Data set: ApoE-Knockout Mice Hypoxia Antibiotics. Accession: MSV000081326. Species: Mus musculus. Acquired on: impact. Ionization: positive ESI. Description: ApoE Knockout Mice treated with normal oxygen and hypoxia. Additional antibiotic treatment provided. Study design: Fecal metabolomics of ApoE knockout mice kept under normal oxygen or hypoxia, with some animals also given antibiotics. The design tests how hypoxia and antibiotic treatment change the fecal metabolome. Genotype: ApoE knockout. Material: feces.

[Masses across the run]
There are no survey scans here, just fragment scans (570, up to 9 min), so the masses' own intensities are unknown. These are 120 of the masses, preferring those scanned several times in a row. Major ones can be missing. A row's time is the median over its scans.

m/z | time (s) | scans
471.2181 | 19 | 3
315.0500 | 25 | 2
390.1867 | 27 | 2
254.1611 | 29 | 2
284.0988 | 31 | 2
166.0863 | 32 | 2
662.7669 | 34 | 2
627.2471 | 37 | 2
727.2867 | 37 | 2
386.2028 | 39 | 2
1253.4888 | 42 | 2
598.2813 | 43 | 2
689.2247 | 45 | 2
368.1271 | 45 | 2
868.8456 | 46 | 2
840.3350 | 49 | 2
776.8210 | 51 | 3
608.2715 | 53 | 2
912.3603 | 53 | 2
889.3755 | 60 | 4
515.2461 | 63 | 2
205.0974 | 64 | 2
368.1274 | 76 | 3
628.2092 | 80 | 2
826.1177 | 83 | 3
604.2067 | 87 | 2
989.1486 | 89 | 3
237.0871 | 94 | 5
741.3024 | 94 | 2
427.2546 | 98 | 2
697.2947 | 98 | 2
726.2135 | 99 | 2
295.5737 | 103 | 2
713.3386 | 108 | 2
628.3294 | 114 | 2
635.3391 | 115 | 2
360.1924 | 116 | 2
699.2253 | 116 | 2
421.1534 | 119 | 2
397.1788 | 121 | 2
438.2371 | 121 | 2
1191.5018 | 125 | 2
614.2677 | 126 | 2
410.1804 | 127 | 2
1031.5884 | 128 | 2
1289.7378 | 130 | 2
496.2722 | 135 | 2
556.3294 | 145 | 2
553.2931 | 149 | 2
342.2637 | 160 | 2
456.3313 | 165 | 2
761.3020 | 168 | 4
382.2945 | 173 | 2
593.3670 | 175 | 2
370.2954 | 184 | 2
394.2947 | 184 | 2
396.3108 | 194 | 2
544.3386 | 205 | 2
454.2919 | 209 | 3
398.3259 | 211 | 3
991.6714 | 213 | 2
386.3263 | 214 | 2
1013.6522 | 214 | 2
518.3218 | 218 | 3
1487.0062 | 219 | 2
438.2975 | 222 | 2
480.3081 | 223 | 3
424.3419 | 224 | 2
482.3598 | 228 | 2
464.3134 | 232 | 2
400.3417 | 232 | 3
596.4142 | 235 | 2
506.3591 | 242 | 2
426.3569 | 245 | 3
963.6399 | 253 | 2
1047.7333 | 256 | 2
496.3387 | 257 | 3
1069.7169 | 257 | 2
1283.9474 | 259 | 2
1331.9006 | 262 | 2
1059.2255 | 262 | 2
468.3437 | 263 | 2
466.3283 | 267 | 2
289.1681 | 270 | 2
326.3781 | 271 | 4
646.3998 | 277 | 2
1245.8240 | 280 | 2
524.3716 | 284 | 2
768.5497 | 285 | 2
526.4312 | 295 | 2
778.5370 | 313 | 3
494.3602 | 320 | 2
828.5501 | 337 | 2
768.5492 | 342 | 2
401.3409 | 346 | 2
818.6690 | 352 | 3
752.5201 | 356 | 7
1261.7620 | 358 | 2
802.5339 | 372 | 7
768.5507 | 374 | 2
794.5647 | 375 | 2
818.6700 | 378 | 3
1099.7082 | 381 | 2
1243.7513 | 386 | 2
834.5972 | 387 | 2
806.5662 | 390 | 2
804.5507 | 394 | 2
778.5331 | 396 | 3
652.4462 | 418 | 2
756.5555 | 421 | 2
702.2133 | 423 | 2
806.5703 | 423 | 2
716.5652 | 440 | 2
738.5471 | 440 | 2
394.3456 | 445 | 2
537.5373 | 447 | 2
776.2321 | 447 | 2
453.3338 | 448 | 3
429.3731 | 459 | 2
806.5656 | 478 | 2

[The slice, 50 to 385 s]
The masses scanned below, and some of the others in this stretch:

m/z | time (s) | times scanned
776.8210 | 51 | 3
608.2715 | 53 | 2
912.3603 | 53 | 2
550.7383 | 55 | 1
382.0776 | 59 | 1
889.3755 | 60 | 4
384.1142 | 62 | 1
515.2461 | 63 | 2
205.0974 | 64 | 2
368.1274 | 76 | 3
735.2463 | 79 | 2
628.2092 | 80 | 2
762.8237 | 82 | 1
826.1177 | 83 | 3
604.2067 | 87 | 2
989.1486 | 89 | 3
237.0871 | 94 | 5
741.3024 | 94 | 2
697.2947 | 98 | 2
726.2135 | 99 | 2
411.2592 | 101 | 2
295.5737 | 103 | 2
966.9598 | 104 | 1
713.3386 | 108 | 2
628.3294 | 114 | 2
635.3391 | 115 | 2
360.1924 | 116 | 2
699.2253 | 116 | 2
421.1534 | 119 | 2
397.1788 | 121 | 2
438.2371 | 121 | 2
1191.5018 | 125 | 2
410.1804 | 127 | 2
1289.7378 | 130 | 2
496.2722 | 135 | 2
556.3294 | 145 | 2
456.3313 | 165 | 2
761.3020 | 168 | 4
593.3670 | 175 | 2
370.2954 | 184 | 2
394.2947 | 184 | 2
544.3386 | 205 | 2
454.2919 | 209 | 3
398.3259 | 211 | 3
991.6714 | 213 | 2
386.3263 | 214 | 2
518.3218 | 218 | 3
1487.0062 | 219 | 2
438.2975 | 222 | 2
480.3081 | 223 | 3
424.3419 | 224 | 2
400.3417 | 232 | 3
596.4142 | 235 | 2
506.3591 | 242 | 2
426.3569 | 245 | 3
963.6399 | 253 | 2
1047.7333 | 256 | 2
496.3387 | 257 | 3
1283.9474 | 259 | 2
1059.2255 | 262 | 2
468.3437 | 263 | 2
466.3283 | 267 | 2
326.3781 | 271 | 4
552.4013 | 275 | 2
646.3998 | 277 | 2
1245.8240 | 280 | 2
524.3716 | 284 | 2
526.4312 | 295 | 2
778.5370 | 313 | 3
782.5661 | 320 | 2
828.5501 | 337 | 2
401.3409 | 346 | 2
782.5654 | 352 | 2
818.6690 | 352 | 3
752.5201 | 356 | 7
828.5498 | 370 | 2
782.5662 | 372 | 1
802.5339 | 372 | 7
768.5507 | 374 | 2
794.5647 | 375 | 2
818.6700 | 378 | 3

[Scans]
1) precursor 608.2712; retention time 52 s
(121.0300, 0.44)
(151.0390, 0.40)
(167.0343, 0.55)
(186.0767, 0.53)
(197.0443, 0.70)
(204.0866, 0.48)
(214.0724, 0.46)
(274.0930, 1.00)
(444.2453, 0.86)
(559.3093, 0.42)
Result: No formula scored well. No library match.

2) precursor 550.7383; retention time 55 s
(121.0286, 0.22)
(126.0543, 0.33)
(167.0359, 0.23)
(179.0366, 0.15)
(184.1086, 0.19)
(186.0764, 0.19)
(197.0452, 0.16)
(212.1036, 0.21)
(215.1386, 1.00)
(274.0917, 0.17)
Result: No formula scored well. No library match.

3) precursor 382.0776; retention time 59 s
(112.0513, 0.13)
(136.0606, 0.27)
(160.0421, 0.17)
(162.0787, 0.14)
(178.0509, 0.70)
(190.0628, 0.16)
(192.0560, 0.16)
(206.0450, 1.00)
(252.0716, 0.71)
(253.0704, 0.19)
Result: Ion formula probably C16H16NO10+.
Peaks: 136.0606 C4H10NO4+; 190.0628 C11H10O3+•; 192.0560 C14H8O+•; 206.0450 C10H8NO4+; 253.0704 C12H13O6+

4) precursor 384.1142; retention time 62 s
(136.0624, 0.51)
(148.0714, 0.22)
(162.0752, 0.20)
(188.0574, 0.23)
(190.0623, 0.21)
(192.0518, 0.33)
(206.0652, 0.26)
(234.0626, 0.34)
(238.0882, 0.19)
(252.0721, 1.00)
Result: Likely S-N6-succinyladenosine, O=C(O)CC(Nc1ncnc2c1ncn2C1OC(CO)C(O)C1O)C(=O)O (C14H17N5O8, [M+H]+).
Peaks: 136.0624 C5H6N5+ protonated adenine; 148.0714 C4H10N3O3+; 162.0752 C6H12NO4+; 190.0623 C11H10O3+•; 192.0518 C7H6N5O2+; 234.0626 C9H8N5O3+; 252.0721 C9H10N5O4+ from *n1cnc2c(NC(CC(=O)O)C(=O)O)ncnc21
Chance of each structure for C14H17N5O8 [M+H]+: S-N6-succinyladenosine, O=C(O)CC(Nc1ncnc2c1ncn2C1OC(CO)C(O)C1O)C(=O)O: 0.82; none of these: 0.18

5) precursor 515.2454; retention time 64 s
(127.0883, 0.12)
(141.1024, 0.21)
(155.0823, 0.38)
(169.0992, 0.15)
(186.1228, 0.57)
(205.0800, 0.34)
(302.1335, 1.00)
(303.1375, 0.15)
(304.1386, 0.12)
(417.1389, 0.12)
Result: Ion C21H35N6O9+, likely [M+H]+ of C21H34N6O9; structure open. A better scan would help confirm this.
Peaks: 141.1024 C7H13N2O+; 155.0823 C7H11N2O2+; 186.1228 C8H16N3O2+; 302.1335 C12H20N3O6+
Chance of each structure for C21H34N6O9 [M+H]+: CC(C)C(NC(=O)C(N)CC(N)=O)C(=O)N1CCCC1C(=O)NCC(=O)NC(CCC(=O)O)C(=O)O (in silico): 0.19; none of these: 0.81

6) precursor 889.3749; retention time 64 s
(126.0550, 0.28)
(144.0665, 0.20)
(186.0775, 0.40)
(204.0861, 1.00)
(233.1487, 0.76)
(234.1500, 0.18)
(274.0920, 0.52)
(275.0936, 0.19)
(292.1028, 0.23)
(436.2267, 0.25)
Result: Ion formula probably C35H61N4O22+.
Peaks: 126.0550 C6H8NO2+; 186.0775 C11H10N2O+•; 204.0861 C8H14NO5+; 233.1487 C10H21N2O4+; 274.0920 C11H16NO7+; 292.1028 C11H18NO8+

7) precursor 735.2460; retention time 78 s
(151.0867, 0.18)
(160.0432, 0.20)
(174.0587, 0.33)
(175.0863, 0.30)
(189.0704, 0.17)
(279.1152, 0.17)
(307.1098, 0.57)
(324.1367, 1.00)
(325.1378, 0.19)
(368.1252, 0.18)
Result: Ion formula probably C32H43N6O10S2+. Likely class: Carboxylic acids and derivatives.
Peaks: 151.0867 C8H11N2O+; 160.0432 C6H10NO2S+; 174.0587 C7H12NO2S+; 175.0863 C10H11N2O+; 189.0704 C15H9+

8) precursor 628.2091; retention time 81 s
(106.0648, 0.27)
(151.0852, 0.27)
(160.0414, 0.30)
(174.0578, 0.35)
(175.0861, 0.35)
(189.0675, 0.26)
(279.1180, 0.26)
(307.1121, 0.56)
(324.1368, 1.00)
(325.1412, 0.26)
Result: Low-mass fragments fit 106.0648 C7H8N+. No formula scored well. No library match.

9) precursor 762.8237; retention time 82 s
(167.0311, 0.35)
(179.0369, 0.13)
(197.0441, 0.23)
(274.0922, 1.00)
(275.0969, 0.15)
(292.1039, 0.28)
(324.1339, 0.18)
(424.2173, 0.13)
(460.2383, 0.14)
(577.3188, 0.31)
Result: No formula scored well. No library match.

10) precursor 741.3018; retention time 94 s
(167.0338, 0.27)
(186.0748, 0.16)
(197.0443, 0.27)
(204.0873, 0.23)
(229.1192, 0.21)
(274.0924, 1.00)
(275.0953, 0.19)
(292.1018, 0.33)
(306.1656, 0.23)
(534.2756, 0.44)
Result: Candidate ion formulas, none certain: C29H49N4O18+ 0.09. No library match.

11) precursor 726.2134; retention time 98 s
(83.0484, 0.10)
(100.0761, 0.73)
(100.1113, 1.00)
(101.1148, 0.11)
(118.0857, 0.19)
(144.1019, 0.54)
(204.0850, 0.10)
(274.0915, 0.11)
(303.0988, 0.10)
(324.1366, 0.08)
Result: Low-mass fragments fit 118.0857 C5H12NO2+, 100.1113 C6H14N+, 100.0761 C5H10NO+. Candidate ion formulas, none certain: C25H44NO21S+ 0.26. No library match.

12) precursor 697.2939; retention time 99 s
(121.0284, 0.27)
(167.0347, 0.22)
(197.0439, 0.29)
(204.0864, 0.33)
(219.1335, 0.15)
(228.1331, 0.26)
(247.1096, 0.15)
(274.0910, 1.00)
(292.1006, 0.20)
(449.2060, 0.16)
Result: No formula scored well. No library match.

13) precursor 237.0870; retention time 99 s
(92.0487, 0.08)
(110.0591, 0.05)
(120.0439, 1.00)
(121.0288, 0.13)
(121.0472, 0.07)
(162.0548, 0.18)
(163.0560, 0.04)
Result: Likely 2-[(4-acetamidobenzoyl)amino]acetic acid, CC(=O)Nc1ccc(C(=O)NCC(=O)O)cc1 (C11H12N2O4, [M+H]+).
Peaks: 92.0487 C6H6N+; 110.0591 C6H8NO+; 120.0439 C7H6NO+; 121.0288 C7H5O2+; 162.0548 C9H8NO2+ from *C(=O)c1ccc(NC(C)=O)cc1
Chance of each structure for C11H12N2O4 [M+H]+: 2-[(4-acetamidobenzoyl)amino]acetic acid, CC(=O)Nc1ccc(C(=O)NCC(=O)O)cc1: 0.75; none of these: 0.25

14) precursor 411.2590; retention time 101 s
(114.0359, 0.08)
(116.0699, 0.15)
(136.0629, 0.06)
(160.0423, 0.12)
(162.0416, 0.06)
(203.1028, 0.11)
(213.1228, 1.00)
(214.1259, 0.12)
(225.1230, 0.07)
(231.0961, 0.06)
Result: Tentatively CC(C)C(N)C(=O)NC(C(=O)N1CCCC1C(=O)N1CCCC1C(=O)O)C(C)C or a related isomer (C20H34N4O5, [M+H]+).
Peaks: 116.0699 C5H10NO2+; 203.1028 C8H15N2O4+; 213.1228 C10H17N2O3+; 225.1230 C11H17N2O3+; 231.0961 C9H15N2O5+

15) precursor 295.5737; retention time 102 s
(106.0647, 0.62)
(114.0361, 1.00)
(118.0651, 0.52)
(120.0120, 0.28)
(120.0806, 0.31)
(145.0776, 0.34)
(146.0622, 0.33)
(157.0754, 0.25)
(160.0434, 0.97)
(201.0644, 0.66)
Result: No formula scored well. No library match.

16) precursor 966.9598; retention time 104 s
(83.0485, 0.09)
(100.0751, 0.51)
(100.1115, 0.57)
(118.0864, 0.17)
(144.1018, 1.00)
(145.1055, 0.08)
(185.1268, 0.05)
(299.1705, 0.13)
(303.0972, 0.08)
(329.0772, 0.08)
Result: Low-mass fragments fit 118.0864 C5H12NO2+, 100.1115 C6H14N+. No formula scored well. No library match.

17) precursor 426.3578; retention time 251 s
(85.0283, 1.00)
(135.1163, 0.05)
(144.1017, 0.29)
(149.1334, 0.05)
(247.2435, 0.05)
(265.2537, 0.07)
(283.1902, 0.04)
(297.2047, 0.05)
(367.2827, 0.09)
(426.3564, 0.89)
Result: CAR 18:1, C25H47NO4, [M+H]+; acylcarnitine by its class-specific fragments.
Peaks: 85.0283 C4H5O2+; 135.1163 C10H15+; 144.1017 C7H14NO2+; 265.2537 C18H33O+; 283.1902 C16H27O4+; 297.2047 C17H29O4+; 367.2827 C22H39O4+; 426.3564 C25H48NO4+ precursor

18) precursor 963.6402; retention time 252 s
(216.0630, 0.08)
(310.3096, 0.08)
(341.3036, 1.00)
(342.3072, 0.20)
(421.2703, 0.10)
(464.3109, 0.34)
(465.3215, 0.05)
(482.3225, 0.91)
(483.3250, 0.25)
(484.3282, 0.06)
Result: Composition C46H97N2O14P2+; not identified further. Likely class: Glycerophospholipids.
Peaks: 216.0630 C5H15NO6P+; 310.3096 C20H40NO+; 341.3036 C21H41O3+; 464.3109 C23H47NO6P+

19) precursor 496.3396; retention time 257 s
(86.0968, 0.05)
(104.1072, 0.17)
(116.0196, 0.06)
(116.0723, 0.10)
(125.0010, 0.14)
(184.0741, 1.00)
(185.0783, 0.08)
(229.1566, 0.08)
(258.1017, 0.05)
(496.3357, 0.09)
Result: LPC 16:0, C24H50NO7P, [M+H]+; lysophosphatidylcholine by its class-specific fragments.
Peaks: 86.0968 C5H12N+; 104.1072 C5H14NO+; 229.1566 C16H21O+; 496.3357 C24H51NO7P+ precursor

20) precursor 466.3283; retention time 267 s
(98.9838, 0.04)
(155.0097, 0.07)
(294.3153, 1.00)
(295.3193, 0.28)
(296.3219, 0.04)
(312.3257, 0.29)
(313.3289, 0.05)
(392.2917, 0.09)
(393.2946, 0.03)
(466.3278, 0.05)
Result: Ion C23H49NO6P+, likely [M+H]+ of C23H48NO6P; structure open.
Peaks: 98.9838 H4O4P+; 155.0097 C3H8O5P+; 294.3153 C20H40N+; 312.3257 C20H42NO+; 392.2917 C20H43NO4P+; 466.3278 C23H49NO6P+ precursor
Chance of each structure for C23H48NO6P [M+H]+: CCCCCCCCC=CCCCCCCCCNCCOP(=O)(O)OCC(O)CO (in silico): 0.09; none of these: 0.91

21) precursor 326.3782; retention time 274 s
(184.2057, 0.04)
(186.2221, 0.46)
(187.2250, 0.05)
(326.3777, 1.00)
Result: Didecyl-dimethylammonium, CCCCCCCCCC[N+](C)(C)CCCCCCCCCC or a close isomer (C22H48N, [M]+).
Peaks: 184.2057 C12H26N+; 186.2221 C12H28N+; 326.3777 C22H48N+ precursor
Chance of each structure for C22H48N [M]+: Didecyl-dimethylammonium, CCCCCCCCCC[N+](C)(C)CCCCCCCCCC: 0.48; none of these: 0.52

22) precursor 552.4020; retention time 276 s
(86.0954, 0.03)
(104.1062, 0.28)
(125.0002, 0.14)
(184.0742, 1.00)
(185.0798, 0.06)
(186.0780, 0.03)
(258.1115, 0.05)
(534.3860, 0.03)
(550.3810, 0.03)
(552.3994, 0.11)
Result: Level 3: LPC 20:0 | C28H58NO7P | [M+H]+.
Peaks: 104.1062 C5H14NO+; 125.0002 C2H6O4P+; 552.3994 C28H59NO7P+ precursor

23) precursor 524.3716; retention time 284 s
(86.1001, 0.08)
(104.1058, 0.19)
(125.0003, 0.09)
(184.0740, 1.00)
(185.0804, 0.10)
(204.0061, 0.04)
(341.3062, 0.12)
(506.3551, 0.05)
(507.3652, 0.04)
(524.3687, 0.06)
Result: LPC 18:0, C26H54NO7P, [M+H]+; lysophosphatidylcholine by its class-specific fragments.
Peaks: 104.1058 C5H14NO+; 125.0003 C2H6O4P+; 185.0804 C9H13O4+; 524.3687 C26H55NO7P+ precursor

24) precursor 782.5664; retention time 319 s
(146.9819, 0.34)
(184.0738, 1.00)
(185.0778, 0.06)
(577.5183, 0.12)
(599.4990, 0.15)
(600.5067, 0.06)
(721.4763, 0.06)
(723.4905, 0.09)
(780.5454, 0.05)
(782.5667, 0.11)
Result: Composition C42H82NNaO8P+; not identified further.
Peaks: 146.9819 C2H5NaO4P+; 723.4905 C39H73NaO8P+; 782.5667 C42H82NNaO8P+ precursor

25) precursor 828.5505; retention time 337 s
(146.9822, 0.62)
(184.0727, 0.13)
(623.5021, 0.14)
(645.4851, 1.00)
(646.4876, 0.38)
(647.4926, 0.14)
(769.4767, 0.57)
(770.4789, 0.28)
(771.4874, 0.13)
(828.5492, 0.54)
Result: Composition C46H80NNaO8P+; not identified further. Likely class: Glycerophospholipids.
Peaks: 146.9822 C2H5NaO4P+; 769.4767 C43H71NaO8P+; 771.4874 C43H73NaO8P+; 828.5492 C46H80NNaO8P+ precursor

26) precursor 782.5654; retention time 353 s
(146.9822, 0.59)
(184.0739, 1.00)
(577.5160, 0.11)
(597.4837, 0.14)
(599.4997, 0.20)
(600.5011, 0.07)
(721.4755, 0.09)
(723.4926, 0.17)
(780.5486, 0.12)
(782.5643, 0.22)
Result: Composition C42H82NNaO8P+; not identified further.
Peaks: 146.9822 C2H5NaO4P+; 723.4926 C39H73NaO8P+; 782.5643 C42H82NNaO8P+ precursor

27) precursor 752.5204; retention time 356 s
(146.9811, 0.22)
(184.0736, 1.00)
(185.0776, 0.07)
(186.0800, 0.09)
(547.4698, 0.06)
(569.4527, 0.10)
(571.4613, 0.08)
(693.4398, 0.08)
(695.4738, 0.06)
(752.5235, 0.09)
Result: Ion C42H75NO8P+, likely [M+H]+ of C42H74NO8P; structure open.
Peaks: 184.0736 C5H15NO4P+; 547.4698 C35H63O4+; 752.5235 C42H75NO8P+ precursor

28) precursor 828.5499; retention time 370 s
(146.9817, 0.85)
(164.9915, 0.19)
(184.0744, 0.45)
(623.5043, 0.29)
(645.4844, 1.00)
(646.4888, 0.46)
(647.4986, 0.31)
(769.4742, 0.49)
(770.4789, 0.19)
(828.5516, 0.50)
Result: Composition C46H80NNaO8P+; not identified further.
Peaks: 146.9817 C2H5NaO4P+; 164.9915 C2H7NaO5P+; 623.5043 C41H67O4+; 769.4742 C43H71NaO8P+; 828.5516 C46H80NNaO8P+ precursor

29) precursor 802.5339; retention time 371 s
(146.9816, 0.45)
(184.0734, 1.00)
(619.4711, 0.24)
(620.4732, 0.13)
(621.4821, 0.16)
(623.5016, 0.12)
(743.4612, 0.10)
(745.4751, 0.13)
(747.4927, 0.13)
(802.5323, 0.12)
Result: Composition C44H78NNaO8P+; not identified further. Likely class: Glycerophospholipids.
Peaks: 146.9816 C2H5NaO4P+; 620.4732 C35H68NNaO4P+; 743.4612 C41H69NaO8P+; 745.4751 C41H71NaO8P+; 802.5323 C44H78NNaO8P+ precursor

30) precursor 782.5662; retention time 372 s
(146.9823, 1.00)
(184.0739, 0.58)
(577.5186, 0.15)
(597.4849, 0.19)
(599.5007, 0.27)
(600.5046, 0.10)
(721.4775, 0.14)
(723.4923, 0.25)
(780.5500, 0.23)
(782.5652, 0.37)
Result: Ion C42H82NNaO8P+, likely [M+Na]+ of C42H82NO8P; structure open.
Peaks: 146.9823 C2H5NaO4P+; 723.4923 C39H73NaO8P+; 782.5652 C42H82NNaO8P+ precursor

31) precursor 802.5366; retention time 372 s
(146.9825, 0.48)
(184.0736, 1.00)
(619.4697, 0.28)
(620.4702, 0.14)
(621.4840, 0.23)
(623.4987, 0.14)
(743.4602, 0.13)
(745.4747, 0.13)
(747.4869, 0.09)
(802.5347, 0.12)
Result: Composition C44H78NNaO8P+; not identified further.
Peaks: 146.9825 C2H5NaO4P+; 743.4602 C41H69NaO8P+; 745.4747 C41H71NaO8P+; 747.4869 C41H73NaO8P+; 802.5347 C44H78NNaO8P+ precursor

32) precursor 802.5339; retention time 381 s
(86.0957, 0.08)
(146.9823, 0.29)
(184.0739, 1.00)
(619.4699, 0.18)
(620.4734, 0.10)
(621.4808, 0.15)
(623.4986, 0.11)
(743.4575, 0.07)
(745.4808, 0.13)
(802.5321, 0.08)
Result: Composition C44H78NNaO8P+; not identified further.
Peaks: 86.0957 C5H12N+; 146.9823 C2H5NaO4P+; 620.4734 C35H68NNaO4P+; 743.4575 C41H69NaO8P+; 745.4808 C41H71NaO8P+; 802.5321 C44H78NNaO8P+ precursor

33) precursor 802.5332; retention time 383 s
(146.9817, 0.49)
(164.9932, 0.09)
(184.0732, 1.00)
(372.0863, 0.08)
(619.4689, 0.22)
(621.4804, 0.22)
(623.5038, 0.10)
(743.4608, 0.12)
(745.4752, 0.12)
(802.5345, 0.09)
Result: Composition C44H78NNaO8P+; not identified further. Likely class: Glycerophospholipids.
Peaks: 146.9817 C2H5NaO4P+; 743.4608 C41H69NaO8P+; 745.4752 C41H71NaO8P+; 802.5345 C44H78NNaO8P+ precursor

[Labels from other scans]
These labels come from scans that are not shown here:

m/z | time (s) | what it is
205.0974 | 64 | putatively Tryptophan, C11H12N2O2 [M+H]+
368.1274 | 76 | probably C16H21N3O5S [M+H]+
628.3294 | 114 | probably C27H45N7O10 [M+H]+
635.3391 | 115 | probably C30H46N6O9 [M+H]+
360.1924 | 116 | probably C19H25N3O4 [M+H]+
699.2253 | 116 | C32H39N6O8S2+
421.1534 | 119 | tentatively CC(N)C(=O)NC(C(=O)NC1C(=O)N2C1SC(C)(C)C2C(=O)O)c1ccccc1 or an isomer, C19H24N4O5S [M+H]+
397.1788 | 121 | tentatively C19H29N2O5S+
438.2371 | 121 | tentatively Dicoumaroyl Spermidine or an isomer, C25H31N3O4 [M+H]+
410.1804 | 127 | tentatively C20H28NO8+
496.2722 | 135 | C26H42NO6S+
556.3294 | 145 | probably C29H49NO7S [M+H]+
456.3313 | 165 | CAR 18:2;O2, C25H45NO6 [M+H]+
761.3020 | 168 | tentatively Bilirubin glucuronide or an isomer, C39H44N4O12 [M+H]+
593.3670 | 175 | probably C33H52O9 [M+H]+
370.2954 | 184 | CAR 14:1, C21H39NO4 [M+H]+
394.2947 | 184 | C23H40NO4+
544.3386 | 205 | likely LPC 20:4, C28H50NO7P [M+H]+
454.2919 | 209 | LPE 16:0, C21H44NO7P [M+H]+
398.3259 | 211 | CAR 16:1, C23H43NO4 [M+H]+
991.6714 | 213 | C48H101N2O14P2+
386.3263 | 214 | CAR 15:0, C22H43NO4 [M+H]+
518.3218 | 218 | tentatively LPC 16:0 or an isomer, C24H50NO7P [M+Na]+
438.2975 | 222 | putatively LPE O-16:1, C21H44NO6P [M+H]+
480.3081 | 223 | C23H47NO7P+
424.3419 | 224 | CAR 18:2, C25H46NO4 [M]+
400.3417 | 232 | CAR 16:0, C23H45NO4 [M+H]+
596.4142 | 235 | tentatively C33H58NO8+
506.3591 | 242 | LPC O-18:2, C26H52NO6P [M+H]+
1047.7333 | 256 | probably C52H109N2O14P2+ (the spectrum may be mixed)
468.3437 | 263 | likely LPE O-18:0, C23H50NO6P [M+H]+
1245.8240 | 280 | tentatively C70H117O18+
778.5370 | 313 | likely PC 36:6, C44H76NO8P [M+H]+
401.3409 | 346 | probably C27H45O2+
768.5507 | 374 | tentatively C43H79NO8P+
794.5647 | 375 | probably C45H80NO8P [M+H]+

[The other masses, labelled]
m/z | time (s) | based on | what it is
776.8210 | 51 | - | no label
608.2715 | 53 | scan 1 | no label
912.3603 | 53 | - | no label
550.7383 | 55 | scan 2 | no label
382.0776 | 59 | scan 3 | tentatively C16H16NO10+
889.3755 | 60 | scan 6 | tentatively C35H61N4O22+
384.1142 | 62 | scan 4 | likely S-N6-succinyladenosine, C14H17N5O8 [M+H]+
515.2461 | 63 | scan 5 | probably C21H34N6O9 [M+H]+
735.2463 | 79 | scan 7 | tentatively C32H43N6O10S2+
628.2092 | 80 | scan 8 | no label
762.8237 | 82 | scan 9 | no label
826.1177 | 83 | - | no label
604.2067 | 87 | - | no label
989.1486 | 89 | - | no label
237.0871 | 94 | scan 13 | likely 2-[(4-acetamidobenzoyl)amino]acetic acid, C11H12N2O4 [M+H]+
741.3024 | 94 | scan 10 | no label
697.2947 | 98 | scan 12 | no label
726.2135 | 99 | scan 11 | no label
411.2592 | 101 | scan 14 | tentatively CC(C)C(N)C(=O)NC(C(=O)N1CCCC1C(=O)N1CCCC1C(=O)O)C(C)C or an isomer, C20H34N4O5 [M+H]+
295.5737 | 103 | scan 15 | no label
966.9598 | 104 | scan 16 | no label
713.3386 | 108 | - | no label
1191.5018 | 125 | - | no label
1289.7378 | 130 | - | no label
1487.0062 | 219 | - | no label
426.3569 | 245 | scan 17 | CAR 18:1, C25H47NO4 [M+H]+
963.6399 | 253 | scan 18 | C46H97N2O14P2+
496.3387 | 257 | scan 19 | LPC 16:0, C24H50NO7P [M+H]+
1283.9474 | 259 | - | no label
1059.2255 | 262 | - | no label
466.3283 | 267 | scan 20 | probably C23H48NO6P [M+H]+
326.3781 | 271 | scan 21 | Didecyl-dimethylammonium or an isomer, C22H48N [M]+, usually a lab contaminant
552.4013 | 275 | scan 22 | LPC 20:0, C28H58NO7P [M+H]+
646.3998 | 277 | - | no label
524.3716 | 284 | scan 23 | LPC 18:0, C26H54NO7P [M+H]+
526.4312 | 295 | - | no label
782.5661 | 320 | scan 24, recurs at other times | C42H82NNaO8P+ (perhaps background, or a peak's tail)
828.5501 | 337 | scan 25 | C46H80NNaO8P+
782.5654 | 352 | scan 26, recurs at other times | C42H82NNaO8P+ (perhaps background, or a peak's tail)
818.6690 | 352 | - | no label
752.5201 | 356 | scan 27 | probably C42H74NO8P [M+H]+
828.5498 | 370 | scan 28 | C46H80NNaO8P+
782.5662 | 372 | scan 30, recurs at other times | probably C42H82NO8P [M+Na]+ (perhaps background, or a peak's tail)
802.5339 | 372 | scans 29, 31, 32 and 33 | C44H78NNaO8P+
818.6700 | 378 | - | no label